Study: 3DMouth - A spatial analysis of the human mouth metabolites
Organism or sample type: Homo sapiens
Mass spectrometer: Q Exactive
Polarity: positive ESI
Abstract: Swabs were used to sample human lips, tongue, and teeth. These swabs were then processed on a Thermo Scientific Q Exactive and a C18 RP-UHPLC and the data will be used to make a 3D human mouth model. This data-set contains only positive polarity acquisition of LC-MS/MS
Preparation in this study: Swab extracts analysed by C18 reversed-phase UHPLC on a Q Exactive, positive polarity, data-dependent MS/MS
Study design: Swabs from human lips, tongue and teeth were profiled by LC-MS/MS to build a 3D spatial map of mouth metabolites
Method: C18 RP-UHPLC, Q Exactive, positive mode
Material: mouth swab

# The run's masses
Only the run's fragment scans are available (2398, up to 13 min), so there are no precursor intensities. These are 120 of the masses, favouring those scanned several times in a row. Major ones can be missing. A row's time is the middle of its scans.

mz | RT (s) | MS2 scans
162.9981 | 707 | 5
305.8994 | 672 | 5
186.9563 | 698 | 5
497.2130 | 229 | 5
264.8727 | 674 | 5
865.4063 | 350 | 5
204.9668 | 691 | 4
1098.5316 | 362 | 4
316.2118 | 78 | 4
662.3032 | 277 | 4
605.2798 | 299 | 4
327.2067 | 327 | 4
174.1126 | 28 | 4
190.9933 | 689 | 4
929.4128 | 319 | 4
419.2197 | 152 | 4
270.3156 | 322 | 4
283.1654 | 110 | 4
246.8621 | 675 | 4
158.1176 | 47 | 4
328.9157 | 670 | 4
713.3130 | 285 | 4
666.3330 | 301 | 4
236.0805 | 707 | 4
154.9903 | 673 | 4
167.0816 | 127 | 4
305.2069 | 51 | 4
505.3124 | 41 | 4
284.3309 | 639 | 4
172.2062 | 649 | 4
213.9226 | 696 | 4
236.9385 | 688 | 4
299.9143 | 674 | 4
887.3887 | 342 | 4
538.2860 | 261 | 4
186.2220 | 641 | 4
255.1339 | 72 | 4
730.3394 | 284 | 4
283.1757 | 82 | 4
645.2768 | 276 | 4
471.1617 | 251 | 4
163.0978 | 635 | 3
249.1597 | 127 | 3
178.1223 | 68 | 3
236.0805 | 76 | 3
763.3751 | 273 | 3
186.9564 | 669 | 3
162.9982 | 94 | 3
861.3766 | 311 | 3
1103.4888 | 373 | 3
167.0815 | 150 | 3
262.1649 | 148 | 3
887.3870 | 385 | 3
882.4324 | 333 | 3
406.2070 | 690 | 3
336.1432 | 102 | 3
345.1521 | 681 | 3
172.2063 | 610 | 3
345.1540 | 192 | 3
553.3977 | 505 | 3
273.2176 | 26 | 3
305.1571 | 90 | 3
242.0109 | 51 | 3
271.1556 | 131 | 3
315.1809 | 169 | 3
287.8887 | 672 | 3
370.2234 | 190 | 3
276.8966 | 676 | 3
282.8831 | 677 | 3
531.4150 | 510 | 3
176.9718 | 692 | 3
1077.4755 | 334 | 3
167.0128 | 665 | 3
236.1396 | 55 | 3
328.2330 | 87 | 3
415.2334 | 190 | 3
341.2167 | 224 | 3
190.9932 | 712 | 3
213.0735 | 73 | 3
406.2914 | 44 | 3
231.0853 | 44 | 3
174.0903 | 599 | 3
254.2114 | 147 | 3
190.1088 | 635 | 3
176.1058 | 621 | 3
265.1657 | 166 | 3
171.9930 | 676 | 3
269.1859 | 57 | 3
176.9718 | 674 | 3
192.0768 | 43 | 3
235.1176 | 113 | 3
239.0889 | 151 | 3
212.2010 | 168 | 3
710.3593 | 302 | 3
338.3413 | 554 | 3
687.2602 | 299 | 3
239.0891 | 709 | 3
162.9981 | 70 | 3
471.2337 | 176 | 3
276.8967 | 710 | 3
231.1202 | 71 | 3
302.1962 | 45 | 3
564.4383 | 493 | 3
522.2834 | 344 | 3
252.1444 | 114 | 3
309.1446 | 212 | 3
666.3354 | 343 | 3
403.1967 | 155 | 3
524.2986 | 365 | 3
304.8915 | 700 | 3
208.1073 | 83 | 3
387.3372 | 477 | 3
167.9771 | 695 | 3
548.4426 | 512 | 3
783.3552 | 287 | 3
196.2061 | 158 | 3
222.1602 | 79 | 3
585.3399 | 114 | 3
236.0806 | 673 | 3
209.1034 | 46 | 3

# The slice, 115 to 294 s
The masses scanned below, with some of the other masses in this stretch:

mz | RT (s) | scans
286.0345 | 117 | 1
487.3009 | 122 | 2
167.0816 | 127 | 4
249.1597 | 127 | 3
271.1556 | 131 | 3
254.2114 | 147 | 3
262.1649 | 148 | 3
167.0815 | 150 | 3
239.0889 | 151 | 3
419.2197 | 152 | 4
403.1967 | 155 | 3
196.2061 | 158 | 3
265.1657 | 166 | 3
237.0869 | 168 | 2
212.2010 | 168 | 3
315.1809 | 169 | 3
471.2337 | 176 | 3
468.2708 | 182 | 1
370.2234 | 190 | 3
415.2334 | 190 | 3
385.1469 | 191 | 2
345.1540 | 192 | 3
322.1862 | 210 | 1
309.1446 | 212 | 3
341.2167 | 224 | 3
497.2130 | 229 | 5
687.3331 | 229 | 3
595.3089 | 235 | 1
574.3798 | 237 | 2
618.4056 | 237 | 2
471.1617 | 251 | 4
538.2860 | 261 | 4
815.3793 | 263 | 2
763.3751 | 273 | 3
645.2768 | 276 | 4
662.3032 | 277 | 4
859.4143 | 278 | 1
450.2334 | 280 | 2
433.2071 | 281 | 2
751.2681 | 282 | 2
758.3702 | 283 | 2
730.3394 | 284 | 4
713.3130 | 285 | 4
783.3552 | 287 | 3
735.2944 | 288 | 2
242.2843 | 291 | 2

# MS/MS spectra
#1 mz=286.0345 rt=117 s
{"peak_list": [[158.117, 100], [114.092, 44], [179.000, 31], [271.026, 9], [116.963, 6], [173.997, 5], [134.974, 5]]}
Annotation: Tentative formulas, best first: C8H17NO4PS2+ 0.13.

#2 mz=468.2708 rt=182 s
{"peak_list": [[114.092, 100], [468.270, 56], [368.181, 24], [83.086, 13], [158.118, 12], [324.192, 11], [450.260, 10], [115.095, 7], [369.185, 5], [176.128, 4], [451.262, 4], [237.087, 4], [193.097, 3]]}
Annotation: Ion C23H38N3O7+, likely [M+H]+ of C23H37N3O7; structure open. Likely class: Benzene and substituted derivatives.
Peak formulas, by exact mass:
83.086 = C6H11+
114.092 = C6H12NO+
158.118 = C8H16NO2+
176.128 = C8H18NO3+
324.192 = C16H26N3O4+
368.181 = C17H26N3O6+
450.260 = C23H36N3O6+ (loss of H2O)
468.270 = C23H38N3O7+ (precursor)

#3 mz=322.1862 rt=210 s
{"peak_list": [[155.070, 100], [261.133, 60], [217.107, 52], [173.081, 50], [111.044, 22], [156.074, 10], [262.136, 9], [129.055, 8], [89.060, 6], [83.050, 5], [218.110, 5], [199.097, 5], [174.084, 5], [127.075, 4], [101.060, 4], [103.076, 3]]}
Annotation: Ion C14H28NO7+, likely [M+NH4]+ of C14H24O7; structure open.
Peak formulas, by exact mass:
83.050 = C5H7O+
89.060 = C4H9O2+
101.060 = C5H9O2+
111.044 = C6H7O2+
127.075 = C7H11O2+
129.055 = C6H9O3+
173.081 = C8H13O4+
217.107 = C10H17O5+
261.133 = C12H21O6+ (loss of C2H7NO)
Structure candidates for C14H24O7 [M+NH4]+, most likely first:
0.52 1,4,7,10,13-pentaoxacyclononadecane-14,19-dione, O=C1CCCCC(=O)OCCOCCOCCOCCO1
0.48 none of these

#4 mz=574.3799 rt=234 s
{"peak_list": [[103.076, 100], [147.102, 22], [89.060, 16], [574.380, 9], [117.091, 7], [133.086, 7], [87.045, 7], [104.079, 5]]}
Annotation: [M+NH4]+ of C26H52O12; best candidate, uncertain: C=CCOCCOCCOCCOCCOCCOCCOCCOCCOCCOCCOCCOC. Likely class: Organooxygen compounds.
Peak formulas, by exact mass:
87.045 = C4H7O2+
89.060 = C4H9O2+
103.076 = C5H11O2+
117.091 = C6H13O2+
133.086 = C6H13O3+
147.102 = C7H15O3+
574.380 = C26H56NO12+ (precursor)
Structure candidates for C26H52O12 [M+NH4]+, most likely first:
0.50 C=CCOCCOCCOCCOCCOCCOCCOCCOCCOCCOCCOCCOC
0.06 COCCOCCOCCOCCOCCOCCOCCOCCOCCOCCOC1CCCCO1
0.05 COCCOCCOCCOCCOCCOCCOCCOCCOCCOCCC(=O)OC(C)(C)C
0.39 none of these

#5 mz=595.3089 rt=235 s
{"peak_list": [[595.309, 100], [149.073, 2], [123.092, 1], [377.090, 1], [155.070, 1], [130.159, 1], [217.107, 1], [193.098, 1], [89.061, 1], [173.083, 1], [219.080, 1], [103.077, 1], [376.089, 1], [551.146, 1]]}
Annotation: Elutes with scan 4, and together they fit one molecule, C26H52O12, as [M+NH4]+ there and [M+K]+ here. So this ion is probably C26H52KO12+.
Peak formulas, by exact mass:
89.061 = C4H9O2+
103.077 = C5H11O2+
149.073 = C8H14K+
173.083 = C8H13O4+
193.098 = C10H18KO+
217.107 = C10H17O5+
595.309 = C26H52KO12+ (precursor)

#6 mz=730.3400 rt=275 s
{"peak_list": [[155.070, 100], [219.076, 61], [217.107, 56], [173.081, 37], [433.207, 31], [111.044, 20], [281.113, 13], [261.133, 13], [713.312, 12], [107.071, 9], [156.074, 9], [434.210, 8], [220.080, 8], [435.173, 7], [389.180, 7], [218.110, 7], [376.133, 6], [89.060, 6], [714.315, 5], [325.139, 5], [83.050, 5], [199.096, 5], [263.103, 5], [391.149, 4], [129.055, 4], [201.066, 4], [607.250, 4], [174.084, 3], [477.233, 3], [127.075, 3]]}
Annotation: Precursor loses NH3 to 713.312. Small ions: 89.060 C4H9O2+.

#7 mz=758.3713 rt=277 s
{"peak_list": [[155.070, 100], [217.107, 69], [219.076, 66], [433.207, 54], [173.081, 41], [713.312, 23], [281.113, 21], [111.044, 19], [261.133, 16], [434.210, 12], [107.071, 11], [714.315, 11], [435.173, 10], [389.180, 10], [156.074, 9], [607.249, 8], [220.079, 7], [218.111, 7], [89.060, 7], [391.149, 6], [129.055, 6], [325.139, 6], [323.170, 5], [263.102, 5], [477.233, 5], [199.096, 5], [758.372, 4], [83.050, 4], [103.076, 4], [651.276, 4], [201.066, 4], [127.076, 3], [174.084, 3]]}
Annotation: Precursor loses C2H7N to 713.312. Small ions: 89.060 C4H9O2+.

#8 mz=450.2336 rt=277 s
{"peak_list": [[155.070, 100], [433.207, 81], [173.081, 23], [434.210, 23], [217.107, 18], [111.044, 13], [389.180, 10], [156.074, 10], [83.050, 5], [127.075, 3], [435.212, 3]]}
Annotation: Likely 1,4,7,14,17,20-hexaoxacyclohexacosane-8,13,21,26-tetrone, O=C1CCCCC(=O)OCCOCCOC(=O)CCCCC(=O)OCCOCCO1 (C20H32O10, [M+NH4]+). Likely class: Carboxylic acids and derivatives.
Peak formulas, by exact mass:
83.050 = C5H7O+
111.044 = C6H7O2+
173.081 = C8H13O4+
217.107 = C10H17O5+
389.180 = C18H29O9+ (loss of C2H7NO)
433.207 = C20H33O10+ (loss of NH3)
Structure candidates for C20H32O10 [M+NH4]+, most likely first:
0.74 1,4,7,14,17,20-hexaoxacyclohexacosane-8,13,21,26-tetrone, O=C1CCCCC(=O)OCCOCCOC(=O)CCCCC(=O)OCCOCCO1
0.26 none of these

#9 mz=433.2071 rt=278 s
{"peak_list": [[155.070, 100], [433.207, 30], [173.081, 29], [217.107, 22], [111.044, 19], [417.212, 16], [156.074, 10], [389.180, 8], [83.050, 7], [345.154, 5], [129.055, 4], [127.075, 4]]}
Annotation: [M+H]+ of C20H32O10; best candidate, uncertain: 1,4,7,14,17,20-hexaoxacyclohexacosane-8,13,21,26-tetrone, O=C1CCCCC(=O)OCCOCCOC(=O)CCCCC(=O)OCCOCCO1. Likely class: Carboxylic acids and derivatives.
Peak formulas, by exact mass:
83.050 = C5H7O+
111.044 = C6H7O2+
127.075 = C7H11O2+
129.055 = C6H9O3+
173.081 = C8H13O4+
217.107 = C10H17O5+
345.154 = C16H25O8+ (loss of C4H8O2)
389.180 = C18H29O9+ (loss of C2H4O)
433.207 = C20H33O10+ (precursor)
Structure candidates for C20H32O10 [M+H]+, most likely first:
0.67 1,4,7,14,17,20-hexaoxacyclohexacosane-8,13,21,26-tetrone, O=C1CCCCC(=O)OCCOCCOC(=O)CCCCC(=O)OCCOCCO1
0.33 none of these

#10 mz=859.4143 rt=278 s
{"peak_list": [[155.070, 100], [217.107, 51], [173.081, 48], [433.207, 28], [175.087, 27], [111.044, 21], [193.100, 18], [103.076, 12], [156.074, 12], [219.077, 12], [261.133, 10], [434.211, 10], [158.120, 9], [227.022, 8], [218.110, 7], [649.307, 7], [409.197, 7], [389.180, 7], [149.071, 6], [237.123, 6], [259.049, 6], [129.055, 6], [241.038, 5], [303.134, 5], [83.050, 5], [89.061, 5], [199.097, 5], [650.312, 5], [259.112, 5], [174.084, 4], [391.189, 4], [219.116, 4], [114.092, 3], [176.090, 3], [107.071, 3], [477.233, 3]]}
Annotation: Small ions: 158.120 C8H16NO2+, 89.061 C4H9O2+.

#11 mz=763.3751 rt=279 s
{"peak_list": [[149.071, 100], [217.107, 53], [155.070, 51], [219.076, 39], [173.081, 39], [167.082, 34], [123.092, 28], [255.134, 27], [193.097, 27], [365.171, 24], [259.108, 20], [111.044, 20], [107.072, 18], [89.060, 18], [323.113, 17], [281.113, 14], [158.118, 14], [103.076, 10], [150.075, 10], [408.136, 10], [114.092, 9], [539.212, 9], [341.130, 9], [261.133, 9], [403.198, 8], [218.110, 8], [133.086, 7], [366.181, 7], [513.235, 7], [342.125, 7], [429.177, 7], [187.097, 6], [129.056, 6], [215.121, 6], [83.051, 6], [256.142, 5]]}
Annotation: Small ions: 89.060 C4H9O2+. Commonly read as 89.060 (polyethylene glycol unit), though other structures fit.

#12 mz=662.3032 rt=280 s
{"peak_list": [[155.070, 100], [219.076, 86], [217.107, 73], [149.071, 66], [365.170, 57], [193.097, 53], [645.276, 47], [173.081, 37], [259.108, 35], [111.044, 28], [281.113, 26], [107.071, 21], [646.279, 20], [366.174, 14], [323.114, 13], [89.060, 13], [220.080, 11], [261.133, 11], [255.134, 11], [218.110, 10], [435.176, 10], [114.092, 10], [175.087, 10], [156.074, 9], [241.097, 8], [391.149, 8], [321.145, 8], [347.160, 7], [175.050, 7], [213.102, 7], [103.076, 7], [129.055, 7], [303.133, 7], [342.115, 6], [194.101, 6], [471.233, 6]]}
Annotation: Ion formula probably C31H44N5O11+.
Peak formulas, by exact mass:
89.060 = C4H9O2+
103.076 = C5H11O2+
107.071 = C4H11O3+
111.044 = C6H7O2+
114.092 = C6H12NO+
129.055 = C6H9O3+
149.071 = C8H9N2O+
175.050 = C9H7N2O2+
193.097 = C10H13N2O2+
213.102 = C13H13N2O+
219.076 = C11H11N2O3+
645.276 = C31H41N4O11+ (loss of NH3)

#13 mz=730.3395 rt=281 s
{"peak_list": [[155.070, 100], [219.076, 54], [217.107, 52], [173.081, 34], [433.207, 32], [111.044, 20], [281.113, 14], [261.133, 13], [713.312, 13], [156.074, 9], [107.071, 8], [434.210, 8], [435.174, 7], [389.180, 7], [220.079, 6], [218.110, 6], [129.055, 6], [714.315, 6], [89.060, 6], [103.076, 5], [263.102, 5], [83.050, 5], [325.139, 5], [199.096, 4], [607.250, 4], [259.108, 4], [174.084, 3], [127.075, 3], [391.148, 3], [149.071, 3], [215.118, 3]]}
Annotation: Precursor loses NH3 to 713.312. Small ions: 89.060 C4H9O2+.

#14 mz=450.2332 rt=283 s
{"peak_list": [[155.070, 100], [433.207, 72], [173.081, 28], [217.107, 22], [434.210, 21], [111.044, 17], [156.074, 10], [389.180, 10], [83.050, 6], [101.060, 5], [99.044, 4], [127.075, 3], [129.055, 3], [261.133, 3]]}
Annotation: Likely 1,4,7,14,17,20-hexaoxacyclohexacosane-8,13,21,26-tetrone, O=C1CCCCC(=O)OCCOCCOC(=O)CCCCC(=O)OCCOCCO1 (C20H32O10, [M+NH4]+). Likely class: Carboxylic acids and derivatives.
Peak formulas, by exact mass:
83.050 = C5H7O+
101.060 = C5H9O2+
111.044 = C6H7O2+
173.081 = C8H13O4+
217.107 = C10H17O5+
389.180 = C18H29O9+ (loss of C2H7NO)
433.207 = C20H33O10+ (loss of NH3)
Structure candidates for C20H32O10 [M+NH4]+, most likely first:
0.74 1,4,7,14,17,20-hexaoxacyclohexacosane-8,13,21,26-tetrone, O=C1CCCCC(=O)OCCOCCOC(=O)CCCCC(=O)OCCOCCO1
0.26 none of these

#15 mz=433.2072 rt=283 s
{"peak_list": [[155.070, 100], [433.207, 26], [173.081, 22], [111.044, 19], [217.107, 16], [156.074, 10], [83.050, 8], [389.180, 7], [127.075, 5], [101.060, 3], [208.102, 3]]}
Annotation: [M+H]+ of C20H32O10; best candidate, uncertain: 1,4,7,14,17,20-hexaoxacyclohexacosane-8,13,21,26-tetrone, O=C1CCCCC(=O)OCCOCCOC(=O)CCCCC(=O)OCCOCCO1. Likely class: Carboxylic acids and derivatives.
Peak formulas, by exact mass:
83.050 = C5H7O+
111.044 = C6H7O2+
127.075 = C7H11O2+
173.081 = C8H13O4+
217.107 = C10H17O5+
389.180 = C18H29O9+ (loss of C2H4O)
433.207 = C20H33O10+ (precursor)
Structure candidates for C20H32O10 [M+H]+, most likely first:
0.67 1,4,7,14,17,20-hexaoxacyclohexacosane-8,13,21,26-tetrone, O=C1CCCCC(=O)OCCOCCOC(=O)CCCCC(=O)OCCOCCO1
0.33 none of these

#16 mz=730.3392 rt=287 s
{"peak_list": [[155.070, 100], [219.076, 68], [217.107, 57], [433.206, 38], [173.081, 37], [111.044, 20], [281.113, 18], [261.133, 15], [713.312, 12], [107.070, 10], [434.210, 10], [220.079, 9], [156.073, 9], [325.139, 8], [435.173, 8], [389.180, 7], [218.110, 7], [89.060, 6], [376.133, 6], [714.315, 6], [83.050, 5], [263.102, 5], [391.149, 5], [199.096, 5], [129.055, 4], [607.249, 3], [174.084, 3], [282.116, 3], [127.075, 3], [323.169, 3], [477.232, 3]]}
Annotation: Precursor loses NH3 to 713.312. Small ions: 89.060 C4H9O2+.

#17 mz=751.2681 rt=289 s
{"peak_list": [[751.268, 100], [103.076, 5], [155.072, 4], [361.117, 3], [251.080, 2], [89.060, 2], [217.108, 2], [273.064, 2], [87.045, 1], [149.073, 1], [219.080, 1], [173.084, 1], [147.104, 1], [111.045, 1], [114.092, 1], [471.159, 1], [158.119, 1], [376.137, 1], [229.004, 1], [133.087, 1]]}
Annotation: Small ions: 89.060 C4H9O2+, 87.045 C4H7O2+. Commonly read as 89.060 (polyethylene glycol unit), though other structures fit.

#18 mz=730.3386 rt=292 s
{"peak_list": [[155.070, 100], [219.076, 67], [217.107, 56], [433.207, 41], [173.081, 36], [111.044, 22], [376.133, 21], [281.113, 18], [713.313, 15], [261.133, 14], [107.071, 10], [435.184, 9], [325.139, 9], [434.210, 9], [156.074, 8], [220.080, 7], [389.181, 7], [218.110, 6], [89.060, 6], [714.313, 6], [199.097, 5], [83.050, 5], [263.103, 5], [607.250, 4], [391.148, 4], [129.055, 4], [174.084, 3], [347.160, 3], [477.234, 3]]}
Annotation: Tentative formulas, best first: C40H48N3O10+ 0.50. Precursor loses NH3 to 713.313. Small ions: 89.060 C4H9O2+.

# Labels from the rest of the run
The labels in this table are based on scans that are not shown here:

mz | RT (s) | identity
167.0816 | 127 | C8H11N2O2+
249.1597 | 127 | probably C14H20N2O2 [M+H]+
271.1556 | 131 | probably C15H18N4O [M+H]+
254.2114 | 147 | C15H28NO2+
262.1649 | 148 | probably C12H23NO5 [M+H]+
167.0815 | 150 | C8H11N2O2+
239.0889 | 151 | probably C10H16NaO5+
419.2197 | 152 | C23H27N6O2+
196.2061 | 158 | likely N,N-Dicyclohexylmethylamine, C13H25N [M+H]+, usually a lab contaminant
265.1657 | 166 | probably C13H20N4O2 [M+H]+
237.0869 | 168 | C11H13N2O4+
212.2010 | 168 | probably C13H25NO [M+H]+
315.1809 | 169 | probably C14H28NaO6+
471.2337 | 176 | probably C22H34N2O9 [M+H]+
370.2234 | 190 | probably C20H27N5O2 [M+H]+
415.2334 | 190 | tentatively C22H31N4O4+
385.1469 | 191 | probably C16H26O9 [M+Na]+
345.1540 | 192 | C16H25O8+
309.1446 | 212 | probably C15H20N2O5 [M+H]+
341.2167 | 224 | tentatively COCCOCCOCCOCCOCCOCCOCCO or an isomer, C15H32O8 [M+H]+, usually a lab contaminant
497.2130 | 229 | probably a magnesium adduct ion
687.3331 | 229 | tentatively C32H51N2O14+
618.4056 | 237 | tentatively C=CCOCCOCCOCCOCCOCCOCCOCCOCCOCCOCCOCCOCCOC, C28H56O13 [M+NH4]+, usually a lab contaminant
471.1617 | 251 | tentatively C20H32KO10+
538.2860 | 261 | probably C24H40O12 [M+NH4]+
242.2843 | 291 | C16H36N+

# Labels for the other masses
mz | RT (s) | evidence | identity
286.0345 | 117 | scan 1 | unknown
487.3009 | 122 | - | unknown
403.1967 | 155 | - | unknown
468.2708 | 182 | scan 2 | probably C23H37N3O7 [M+H]+
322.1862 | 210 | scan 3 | probably C14H24O7 [M+NH4]+
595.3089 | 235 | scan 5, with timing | probably [M+K]+ of the molecule that gives 574.3798 (tentatively C=CCOCCOCCOCCOCCOCCOCCOCCOCCOCCOCCOCCOC), usually a lab contaminant
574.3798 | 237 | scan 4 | tentatively C=CCOCCOCCOCCOCCOCCOCCOCCOCCOCCOCCOCCOC, C26H52O12 [M+NH4]+, usually a lab contaminant
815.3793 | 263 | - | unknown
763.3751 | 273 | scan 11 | unknown
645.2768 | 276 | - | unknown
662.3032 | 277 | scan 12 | tentatively C31H44N5O11+
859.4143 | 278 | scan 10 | unknown
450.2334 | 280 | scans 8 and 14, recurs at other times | likely 1,4,7,14,17,20-hexaoxacyclohexacosane-8,13,21,26-tetrone, C20H32O10 [M+NH4]+, usually a lab contaminant (perhaps background, or a peak's tail)
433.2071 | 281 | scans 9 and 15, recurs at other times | tentatively 1,4,7,14,17,20-hexaoxacyclohexacosane-8,13,21,26-tetrone, C20H32O10 [M+H]+, usually a lab contaminant (perhaps background, or a peak's tail)
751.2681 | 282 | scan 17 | unknown
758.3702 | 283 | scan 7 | unknown
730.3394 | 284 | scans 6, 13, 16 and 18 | unknown
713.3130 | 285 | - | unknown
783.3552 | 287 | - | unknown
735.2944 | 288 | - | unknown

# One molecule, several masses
- At 237 s, 2 masses probably come from one molecule, tentatively C=CCOCCOCCOCCOCCOCCOCCOCCOCCOCCOCCOCCOC (C26H52O12), usually a lab contaminant: 574.3798 [M+NH4]+ and 595.3089 [M+K]+.